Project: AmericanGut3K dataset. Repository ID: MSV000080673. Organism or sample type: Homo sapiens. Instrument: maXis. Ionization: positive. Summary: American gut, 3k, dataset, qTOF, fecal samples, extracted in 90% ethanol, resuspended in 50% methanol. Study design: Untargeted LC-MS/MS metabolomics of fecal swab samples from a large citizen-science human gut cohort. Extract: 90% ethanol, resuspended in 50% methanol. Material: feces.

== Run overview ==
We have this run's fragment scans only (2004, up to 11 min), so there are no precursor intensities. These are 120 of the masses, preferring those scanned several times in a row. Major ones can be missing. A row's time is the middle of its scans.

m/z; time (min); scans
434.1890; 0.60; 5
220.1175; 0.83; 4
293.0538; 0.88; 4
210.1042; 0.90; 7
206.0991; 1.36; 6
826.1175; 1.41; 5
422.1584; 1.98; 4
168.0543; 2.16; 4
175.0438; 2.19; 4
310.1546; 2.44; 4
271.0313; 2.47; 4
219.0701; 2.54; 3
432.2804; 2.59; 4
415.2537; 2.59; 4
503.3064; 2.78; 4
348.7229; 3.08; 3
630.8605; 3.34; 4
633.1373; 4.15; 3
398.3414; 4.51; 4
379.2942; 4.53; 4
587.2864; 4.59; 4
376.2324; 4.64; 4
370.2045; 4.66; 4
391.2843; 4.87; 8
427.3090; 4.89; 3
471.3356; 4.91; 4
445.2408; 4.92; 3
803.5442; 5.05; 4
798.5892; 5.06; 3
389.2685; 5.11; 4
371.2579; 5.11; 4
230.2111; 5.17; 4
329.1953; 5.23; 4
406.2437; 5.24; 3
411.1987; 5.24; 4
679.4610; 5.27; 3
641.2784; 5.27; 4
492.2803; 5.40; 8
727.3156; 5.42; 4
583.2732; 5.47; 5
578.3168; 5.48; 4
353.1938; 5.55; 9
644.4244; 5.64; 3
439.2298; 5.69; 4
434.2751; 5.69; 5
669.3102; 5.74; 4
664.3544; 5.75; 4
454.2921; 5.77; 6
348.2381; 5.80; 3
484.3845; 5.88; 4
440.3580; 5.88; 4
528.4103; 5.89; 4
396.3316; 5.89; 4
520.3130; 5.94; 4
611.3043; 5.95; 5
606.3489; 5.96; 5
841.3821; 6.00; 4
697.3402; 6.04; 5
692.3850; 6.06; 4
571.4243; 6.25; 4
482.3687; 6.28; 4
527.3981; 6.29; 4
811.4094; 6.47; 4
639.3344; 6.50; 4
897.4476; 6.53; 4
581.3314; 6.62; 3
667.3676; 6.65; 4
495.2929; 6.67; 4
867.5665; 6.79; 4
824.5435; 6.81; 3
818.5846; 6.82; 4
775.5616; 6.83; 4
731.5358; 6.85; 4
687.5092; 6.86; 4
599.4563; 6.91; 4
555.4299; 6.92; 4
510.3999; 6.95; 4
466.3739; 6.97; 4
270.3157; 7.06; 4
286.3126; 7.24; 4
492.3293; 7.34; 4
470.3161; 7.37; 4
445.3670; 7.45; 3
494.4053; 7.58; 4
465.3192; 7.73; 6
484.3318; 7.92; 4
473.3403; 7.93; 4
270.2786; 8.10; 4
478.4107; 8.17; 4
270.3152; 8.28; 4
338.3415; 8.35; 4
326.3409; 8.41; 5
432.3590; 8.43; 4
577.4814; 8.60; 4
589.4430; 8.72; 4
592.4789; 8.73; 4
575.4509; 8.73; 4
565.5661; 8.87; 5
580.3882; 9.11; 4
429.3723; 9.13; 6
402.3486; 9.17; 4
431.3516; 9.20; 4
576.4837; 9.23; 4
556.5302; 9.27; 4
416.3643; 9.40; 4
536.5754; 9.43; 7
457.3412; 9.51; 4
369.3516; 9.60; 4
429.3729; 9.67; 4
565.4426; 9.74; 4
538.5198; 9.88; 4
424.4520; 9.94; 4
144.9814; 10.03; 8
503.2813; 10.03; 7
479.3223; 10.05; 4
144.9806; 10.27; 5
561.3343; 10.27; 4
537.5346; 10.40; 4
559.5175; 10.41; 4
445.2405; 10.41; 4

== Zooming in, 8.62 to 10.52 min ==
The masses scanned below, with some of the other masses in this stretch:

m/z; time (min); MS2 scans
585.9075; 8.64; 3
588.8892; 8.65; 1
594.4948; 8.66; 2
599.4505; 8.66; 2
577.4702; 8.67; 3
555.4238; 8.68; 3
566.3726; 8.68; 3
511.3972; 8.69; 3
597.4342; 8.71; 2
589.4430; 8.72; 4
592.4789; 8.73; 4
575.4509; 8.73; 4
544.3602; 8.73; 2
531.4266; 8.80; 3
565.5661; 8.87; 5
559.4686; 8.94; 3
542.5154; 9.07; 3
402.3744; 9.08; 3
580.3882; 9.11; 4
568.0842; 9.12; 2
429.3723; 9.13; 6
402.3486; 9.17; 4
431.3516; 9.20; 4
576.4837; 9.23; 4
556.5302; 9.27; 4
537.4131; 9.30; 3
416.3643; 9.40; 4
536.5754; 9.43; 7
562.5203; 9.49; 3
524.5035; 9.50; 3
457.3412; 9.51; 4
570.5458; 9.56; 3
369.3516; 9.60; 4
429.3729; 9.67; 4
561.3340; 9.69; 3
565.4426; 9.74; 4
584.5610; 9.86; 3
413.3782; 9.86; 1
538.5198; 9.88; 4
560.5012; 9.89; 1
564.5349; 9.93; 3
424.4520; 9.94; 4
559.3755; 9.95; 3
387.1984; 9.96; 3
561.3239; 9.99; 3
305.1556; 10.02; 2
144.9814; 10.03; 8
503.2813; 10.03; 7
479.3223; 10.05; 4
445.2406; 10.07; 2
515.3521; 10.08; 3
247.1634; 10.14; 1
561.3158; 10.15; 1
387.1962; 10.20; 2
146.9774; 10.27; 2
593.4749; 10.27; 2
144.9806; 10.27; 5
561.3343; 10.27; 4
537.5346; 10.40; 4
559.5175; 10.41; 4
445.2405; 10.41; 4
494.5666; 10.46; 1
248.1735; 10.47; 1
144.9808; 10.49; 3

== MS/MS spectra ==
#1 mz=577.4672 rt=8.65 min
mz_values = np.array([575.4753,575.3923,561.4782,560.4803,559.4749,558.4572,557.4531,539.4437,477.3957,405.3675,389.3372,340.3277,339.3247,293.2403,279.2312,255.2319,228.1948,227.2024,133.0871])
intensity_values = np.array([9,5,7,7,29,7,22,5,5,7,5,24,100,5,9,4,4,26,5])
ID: Best ion formula, uncertain: C32H65O8+. This scan alone may not settle the call.

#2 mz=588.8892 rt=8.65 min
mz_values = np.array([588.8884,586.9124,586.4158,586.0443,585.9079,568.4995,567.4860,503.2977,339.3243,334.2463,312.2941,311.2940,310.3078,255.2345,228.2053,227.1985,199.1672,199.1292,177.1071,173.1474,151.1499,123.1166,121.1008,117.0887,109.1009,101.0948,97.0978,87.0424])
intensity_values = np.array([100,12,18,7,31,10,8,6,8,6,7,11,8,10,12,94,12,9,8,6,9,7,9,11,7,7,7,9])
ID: Small ions: 123.1166 C9H15+, 121.1008 C9H13+, 109.1009 C8H13+.

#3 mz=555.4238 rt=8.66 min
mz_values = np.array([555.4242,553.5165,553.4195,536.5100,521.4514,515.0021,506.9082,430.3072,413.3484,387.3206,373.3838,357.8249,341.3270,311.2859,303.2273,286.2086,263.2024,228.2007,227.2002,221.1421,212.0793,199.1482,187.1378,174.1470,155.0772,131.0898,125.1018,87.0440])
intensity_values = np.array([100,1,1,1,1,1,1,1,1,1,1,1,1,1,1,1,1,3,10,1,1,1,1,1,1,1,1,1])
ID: Ion formula C30H60NaO7+; adduct and structure open. This scan alone may not settle the call.

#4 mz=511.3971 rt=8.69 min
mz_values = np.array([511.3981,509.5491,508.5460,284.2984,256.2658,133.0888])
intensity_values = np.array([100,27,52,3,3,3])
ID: Best ion formula, uncertain: C28H56NaO6+. This scan alone may not settle the call.

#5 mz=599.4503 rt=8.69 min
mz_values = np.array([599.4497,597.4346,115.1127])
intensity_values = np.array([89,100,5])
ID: Best ion formula, uncertain: C32H64NaO8+. Another ion of the same compound would help confirm this.

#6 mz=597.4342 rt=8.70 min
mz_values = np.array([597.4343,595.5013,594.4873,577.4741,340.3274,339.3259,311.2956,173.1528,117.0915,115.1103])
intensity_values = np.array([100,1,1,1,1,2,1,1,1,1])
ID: Best ion formula, uncertain: C32H62NaO8+. Another ion of the same compound would help confirm this. Estimated probability 0.77.

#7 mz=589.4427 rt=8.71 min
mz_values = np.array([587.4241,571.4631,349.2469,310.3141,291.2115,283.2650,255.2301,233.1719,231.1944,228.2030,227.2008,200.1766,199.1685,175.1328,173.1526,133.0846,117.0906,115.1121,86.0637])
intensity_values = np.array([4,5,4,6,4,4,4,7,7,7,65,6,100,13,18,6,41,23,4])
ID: Best ion formula, uncertain: C36H61O6+. This scan alone may not settle the call. Estimated probability 0.72.

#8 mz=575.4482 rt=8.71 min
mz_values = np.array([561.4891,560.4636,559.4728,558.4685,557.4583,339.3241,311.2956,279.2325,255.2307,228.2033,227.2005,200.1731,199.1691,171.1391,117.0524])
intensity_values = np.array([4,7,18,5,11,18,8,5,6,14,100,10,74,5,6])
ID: [M+H]+ of C32H62O8; a weak lead is CCCCCCCCCCCC(=O)OCCOCCOCCOCCOCCOC(=O)CCCCCCCCC or something close to it. Estimated probability 0.67.

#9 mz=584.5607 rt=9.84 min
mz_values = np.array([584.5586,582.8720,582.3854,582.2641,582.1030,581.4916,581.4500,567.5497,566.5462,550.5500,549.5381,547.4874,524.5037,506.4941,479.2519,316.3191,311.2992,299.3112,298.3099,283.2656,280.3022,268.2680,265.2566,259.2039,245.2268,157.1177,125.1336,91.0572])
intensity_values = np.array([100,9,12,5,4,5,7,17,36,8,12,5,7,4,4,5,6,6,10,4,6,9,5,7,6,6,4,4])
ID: Neutral losses: H2O to 566.5462. Best ion formula, uncertain: C36H74NO4+.

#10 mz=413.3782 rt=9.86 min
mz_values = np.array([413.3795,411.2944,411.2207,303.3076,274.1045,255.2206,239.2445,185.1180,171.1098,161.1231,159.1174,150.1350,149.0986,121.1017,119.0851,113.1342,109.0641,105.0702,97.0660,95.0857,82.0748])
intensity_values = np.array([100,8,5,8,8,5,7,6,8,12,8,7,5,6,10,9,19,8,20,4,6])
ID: Ion C29H49O+, likely [M+H]+ of C29H48O; structure open.

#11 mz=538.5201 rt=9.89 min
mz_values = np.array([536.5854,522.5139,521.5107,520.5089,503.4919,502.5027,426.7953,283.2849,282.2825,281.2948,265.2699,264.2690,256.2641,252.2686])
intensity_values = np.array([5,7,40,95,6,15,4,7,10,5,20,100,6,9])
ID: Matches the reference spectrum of Cer 18:1;O2/16:0: C34H67NO3, ion [M+H]+. Compound class: ceramide.

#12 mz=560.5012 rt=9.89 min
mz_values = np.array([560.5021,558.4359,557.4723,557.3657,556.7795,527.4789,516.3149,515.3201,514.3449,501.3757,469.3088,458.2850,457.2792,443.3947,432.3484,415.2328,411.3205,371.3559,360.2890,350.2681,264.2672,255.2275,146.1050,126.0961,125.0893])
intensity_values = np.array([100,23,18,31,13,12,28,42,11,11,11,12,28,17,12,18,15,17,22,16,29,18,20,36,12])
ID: Elutes with scan 11, and together they fit one molecule, C34H67NO3, as [M+H]+ there and [M+Na]+ here. Without that clue: Ion formula C36H66NO3+; adduct and structure open. This scan alone may not settle the call.

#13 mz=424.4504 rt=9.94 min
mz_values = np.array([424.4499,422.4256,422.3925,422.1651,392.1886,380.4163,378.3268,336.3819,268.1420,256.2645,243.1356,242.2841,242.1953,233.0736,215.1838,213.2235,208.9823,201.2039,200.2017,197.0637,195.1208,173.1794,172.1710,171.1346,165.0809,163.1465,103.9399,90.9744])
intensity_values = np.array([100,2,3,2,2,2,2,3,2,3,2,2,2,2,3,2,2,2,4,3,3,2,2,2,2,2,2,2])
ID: Best ion formula, uncertain: C28H58NO+.

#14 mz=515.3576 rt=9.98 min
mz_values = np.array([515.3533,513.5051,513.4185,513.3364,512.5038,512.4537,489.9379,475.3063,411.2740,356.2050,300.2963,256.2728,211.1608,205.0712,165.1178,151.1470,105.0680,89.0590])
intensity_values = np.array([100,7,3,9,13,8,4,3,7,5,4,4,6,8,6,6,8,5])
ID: Best ion formula, uncertain: C28H51O8+. This scan alone may not settle the call.

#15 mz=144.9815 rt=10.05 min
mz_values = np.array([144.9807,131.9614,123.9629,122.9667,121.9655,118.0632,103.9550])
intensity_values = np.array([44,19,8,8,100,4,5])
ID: Reads as inorganic or metal-containing ion. Estimated probability 0.80.

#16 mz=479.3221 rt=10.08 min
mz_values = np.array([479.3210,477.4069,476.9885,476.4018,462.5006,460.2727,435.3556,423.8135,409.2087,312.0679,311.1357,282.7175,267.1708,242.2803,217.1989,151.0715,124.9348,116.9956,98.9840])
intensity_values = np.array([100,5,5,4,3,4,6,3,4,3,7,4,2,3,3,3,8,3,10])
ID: Best ion formula, uncertain: C28H47O4S+. This scan alone may not settle the call.

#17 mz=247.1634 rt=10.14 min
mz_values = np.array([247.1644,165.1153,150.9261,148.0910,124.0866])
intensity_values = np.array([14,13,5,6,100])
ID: Best ion formula, uncertain: C11H23N2O4+. This scan alone may not settle the call. Much of the strong signal is not assigned to this ion.

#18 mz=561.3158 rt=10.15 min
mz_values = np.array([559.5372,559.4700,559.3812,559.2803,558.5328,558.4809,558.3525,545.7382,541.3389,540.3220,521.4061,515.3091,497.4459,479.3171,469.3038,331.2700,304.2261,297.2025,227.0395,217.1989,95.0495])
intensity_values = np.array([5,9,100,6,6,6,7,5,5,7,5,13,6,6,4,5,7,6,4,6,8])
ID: Neutral losses: CH2O2 to 515.3091. Small ions: 95.0495 C6H7O+.

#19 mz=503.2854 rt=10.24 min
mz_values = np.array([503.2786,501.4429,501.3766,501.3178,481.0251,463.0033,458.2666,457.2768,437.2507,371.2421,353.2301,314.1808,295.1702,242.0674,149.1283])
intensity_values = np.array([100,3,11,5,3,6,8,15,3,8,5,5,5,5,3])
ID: Neutral losses: CH2O2 to 457.2768, C5H8O4 to 371.2421.

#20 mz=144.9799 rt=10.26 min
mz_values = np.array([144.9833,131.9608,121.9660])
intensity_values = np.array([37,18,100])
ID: Reads as inorganic or metal-containing ion. This scan alone may not settle the call. Estimated probability 0.58.

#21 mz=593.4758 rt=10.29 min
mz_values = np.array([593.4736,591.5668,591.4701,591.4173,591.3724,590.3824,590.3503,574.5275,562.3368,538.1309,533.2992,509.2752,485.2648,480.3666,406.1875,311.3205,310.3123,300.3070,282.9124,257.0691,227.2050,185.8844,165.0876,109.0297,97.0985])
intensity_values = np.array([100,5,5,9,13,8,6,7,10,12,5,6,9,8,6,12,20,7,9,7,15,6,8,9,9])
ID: Best ion formula, uncertain: C36H65O6+. This scan alone may not settle the call.

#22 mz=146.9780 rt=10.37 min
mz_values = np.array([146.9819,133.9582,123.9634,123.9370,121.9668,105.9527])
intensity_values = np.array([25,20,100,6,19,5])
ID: Reads as inorganic or metal-containing ion. Estimated probability 0.80.

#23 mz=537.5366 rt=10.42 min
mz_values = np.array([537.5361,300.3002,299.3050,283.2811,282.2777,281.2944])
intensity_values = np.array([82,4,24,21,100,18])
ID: [M+H]+ of C34H68N2O2; a weak lead is N-[2-(hexadecanoylamino)ethyl]hexadecanamide, CCCCCCCCCCCCCCCC(=O)NCCNC(=O)CCCCCCCCCCCCCCC or something close to it. Estimated probability 0.67. Likely class: Fatty Acyls.

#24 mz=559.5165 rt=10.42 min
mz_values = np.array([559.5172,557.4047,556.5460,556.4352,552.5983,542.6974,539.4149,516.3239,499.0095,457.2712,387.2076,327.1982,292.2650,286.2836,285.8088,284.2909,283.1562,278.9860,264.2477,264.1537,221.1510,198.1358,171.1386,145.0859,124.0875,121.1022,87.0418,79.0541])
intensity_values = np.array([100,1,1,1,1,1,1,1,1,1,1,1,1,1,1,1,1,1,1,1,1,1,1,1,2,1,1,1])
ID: Comes out with scan 23, and the two masses fit one molecule, C34H68N2O2, as [M+H]+ there and [M+Na]+ here. That would make the ion C34H68N2NaO2+.

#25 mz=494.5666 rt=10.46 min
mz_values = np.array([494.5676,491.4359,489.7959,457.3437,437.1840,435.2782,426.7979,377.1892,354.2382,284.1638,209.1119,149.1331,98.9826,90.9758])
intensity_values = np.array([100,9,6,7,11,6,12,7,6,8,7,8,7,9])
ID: Best ion formula, uncertain: C34H72N+. This scan alone may not settle the call.

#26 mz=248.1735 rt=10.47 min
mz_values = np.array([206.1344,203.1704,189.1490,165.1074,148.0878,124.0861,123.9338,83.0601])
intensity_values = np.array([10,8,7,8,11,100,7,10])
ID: Small ions: 124.0861 C6H10N3+, 83.0601 C4H7N2+.

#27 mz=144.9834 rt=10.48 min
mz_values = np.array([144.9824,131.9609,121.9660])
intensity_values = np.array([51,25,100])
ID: Best ion formula, uncertain: C5H2N2NaS+. This scan alone may not settle the call. Much of the strong signal is not assigned to this ion.

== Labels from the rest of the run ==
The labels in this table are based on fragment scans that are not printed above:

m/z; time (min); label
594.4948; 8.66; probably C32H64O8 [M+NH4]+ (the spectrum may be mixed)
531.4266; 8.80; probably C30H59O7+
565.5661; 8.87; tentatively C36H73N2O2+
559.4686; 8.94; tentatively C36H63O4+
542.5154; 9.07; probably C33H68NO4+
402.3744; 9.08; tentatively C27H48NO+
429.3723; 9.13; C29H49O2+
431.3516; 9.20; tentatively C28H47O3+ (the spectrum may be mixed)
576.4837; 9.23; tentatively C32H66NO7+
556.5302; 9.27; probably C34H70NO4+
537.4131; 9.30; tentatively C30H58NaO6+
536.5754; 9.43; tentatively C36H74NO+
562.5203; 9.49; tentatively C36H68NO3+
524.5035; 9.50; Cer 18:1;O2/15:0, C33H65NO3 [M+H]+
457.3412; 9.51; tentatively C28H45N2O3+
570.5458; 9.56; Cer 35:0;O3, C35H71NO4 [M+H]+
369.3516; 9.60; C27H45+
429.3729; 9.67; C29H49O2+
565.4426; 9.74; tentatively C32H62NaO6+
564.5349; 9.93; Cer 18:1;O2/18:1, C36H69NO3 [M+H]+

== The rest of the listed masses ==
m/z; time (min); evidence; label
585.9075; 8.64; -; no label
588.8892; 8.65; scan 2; no label
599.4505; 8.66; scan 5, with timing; probably [M+Na]+ of the molecule that gives 594.4948 (C32H64O8)
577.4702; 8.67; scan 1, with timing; probably [M+H]+ of the molecule that gives 594.4948 (C32H64O8)
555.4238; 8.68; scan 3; probably C30H60NaO7+
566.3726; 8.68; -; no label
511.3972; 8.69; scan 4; tentatively C28H56NaO6+
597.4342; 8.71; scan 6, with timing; probably [M+Na]+ of the molecule that gives 575.4509 (C32H62O8), usually a lab contaminant
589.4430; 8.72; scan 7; tentatively C36H61O6+
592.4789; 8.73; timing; probably [M+NH4]+ of the molecule that gives 575.4509 (C32H62O8), usually a lab contaminant
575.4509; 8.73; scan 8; tentatively CCCCCCCCCCCC(=O)OCCOCCOCCOCCOCCOC(=O)CCCCCCCCC or an isomer, C32H62O8 [M+H]+, usually a lab contaminant
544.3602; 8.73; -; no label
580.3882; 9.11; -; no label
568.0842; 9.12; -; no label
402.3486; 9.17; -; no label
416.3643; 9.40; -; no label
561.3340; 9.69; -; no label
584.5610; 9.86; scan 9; tentatively C36H74NO4+
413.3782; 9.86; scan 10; probably C29H48O [M+H]+
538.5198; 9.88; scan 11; putatively Cer 18:1;O2/16:0, C34H67NO3 [M+H]+
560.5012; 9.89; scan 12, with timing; probably C36H66NO3+, though it may just be [M+Na]+ of the molecule that gives 538.5198 (putatively Cer 18:1;O2/16:0)
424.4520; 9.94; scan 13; tentatively C28H58NO+
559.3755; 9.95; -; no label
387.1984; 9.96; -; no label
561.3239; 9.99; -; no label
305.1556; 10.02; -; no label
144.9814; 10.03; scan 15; probably an inorganic or metal-containing ion
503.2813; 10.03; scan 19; no label
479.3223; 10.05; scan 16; tentatively C28H47O4S+
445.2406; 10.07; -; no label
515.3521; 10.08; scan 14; tentatively C28H51O8+
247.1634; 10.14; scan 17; tentatively C11H23N2O4+ (the spectrum may be mixed)
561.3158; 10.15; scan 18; no label
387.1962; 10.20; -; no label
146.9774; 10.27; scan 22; probably an inorganic or metal-containing ion
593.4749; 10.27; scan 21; tentatively C36H65O6+
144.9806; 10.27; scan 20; probably an inorganic or metal-containing ion
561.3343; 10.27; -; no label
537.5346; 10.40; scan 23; tentatively N-[2-(hexadecanoylamino)ethyl]hexadecanamide or an isomer, C34H68N2O2 [M+H]+, usually a lab contaminant
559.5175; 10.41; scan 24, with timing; probably [M+Na]+ of the molecule that gives 537.5346 (tentatively N-[2-(hexadecanoylamino)ethyl]hexadecanamide or an isomer), usually a lab contaminant
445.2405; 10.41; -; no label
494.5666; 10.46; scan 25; tentatively C34H72N+
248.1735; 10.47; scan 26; no label
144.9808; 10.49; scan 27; tentatively C5H2N2NaS+ (the spectrum may be mixed)

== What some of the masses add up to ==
- At 8.66 min, 3 masses probably come from one molecule, C32H64O8: 594.4948 [M+NH4]+, 577.4702 [M+H]+ and 599.4505 [M+Na]+.
- At 8.73 min, 3 masses probably come from one molecule, tentatively CCCCCCCCCCCC(=O)OCCOCCOCCOCCOCCOC(=O)CCCCCCCCC or an isomer (C32H62O8), usually a lab contaminant: 575.4509 [M+H]+, 597.4342 [M+Na]+ and 592.4789 [M+NH4]+.
- At 10.40 min, 2 masses probably come from one molecule, tentatively N-[2-(hexadecanoylamino)ethyl]hexadecanamide or an isomer (C34H68N2O2), usually a lab contaminant: 537.5346 [M+H]+ and 559.5175 [M+Na]+.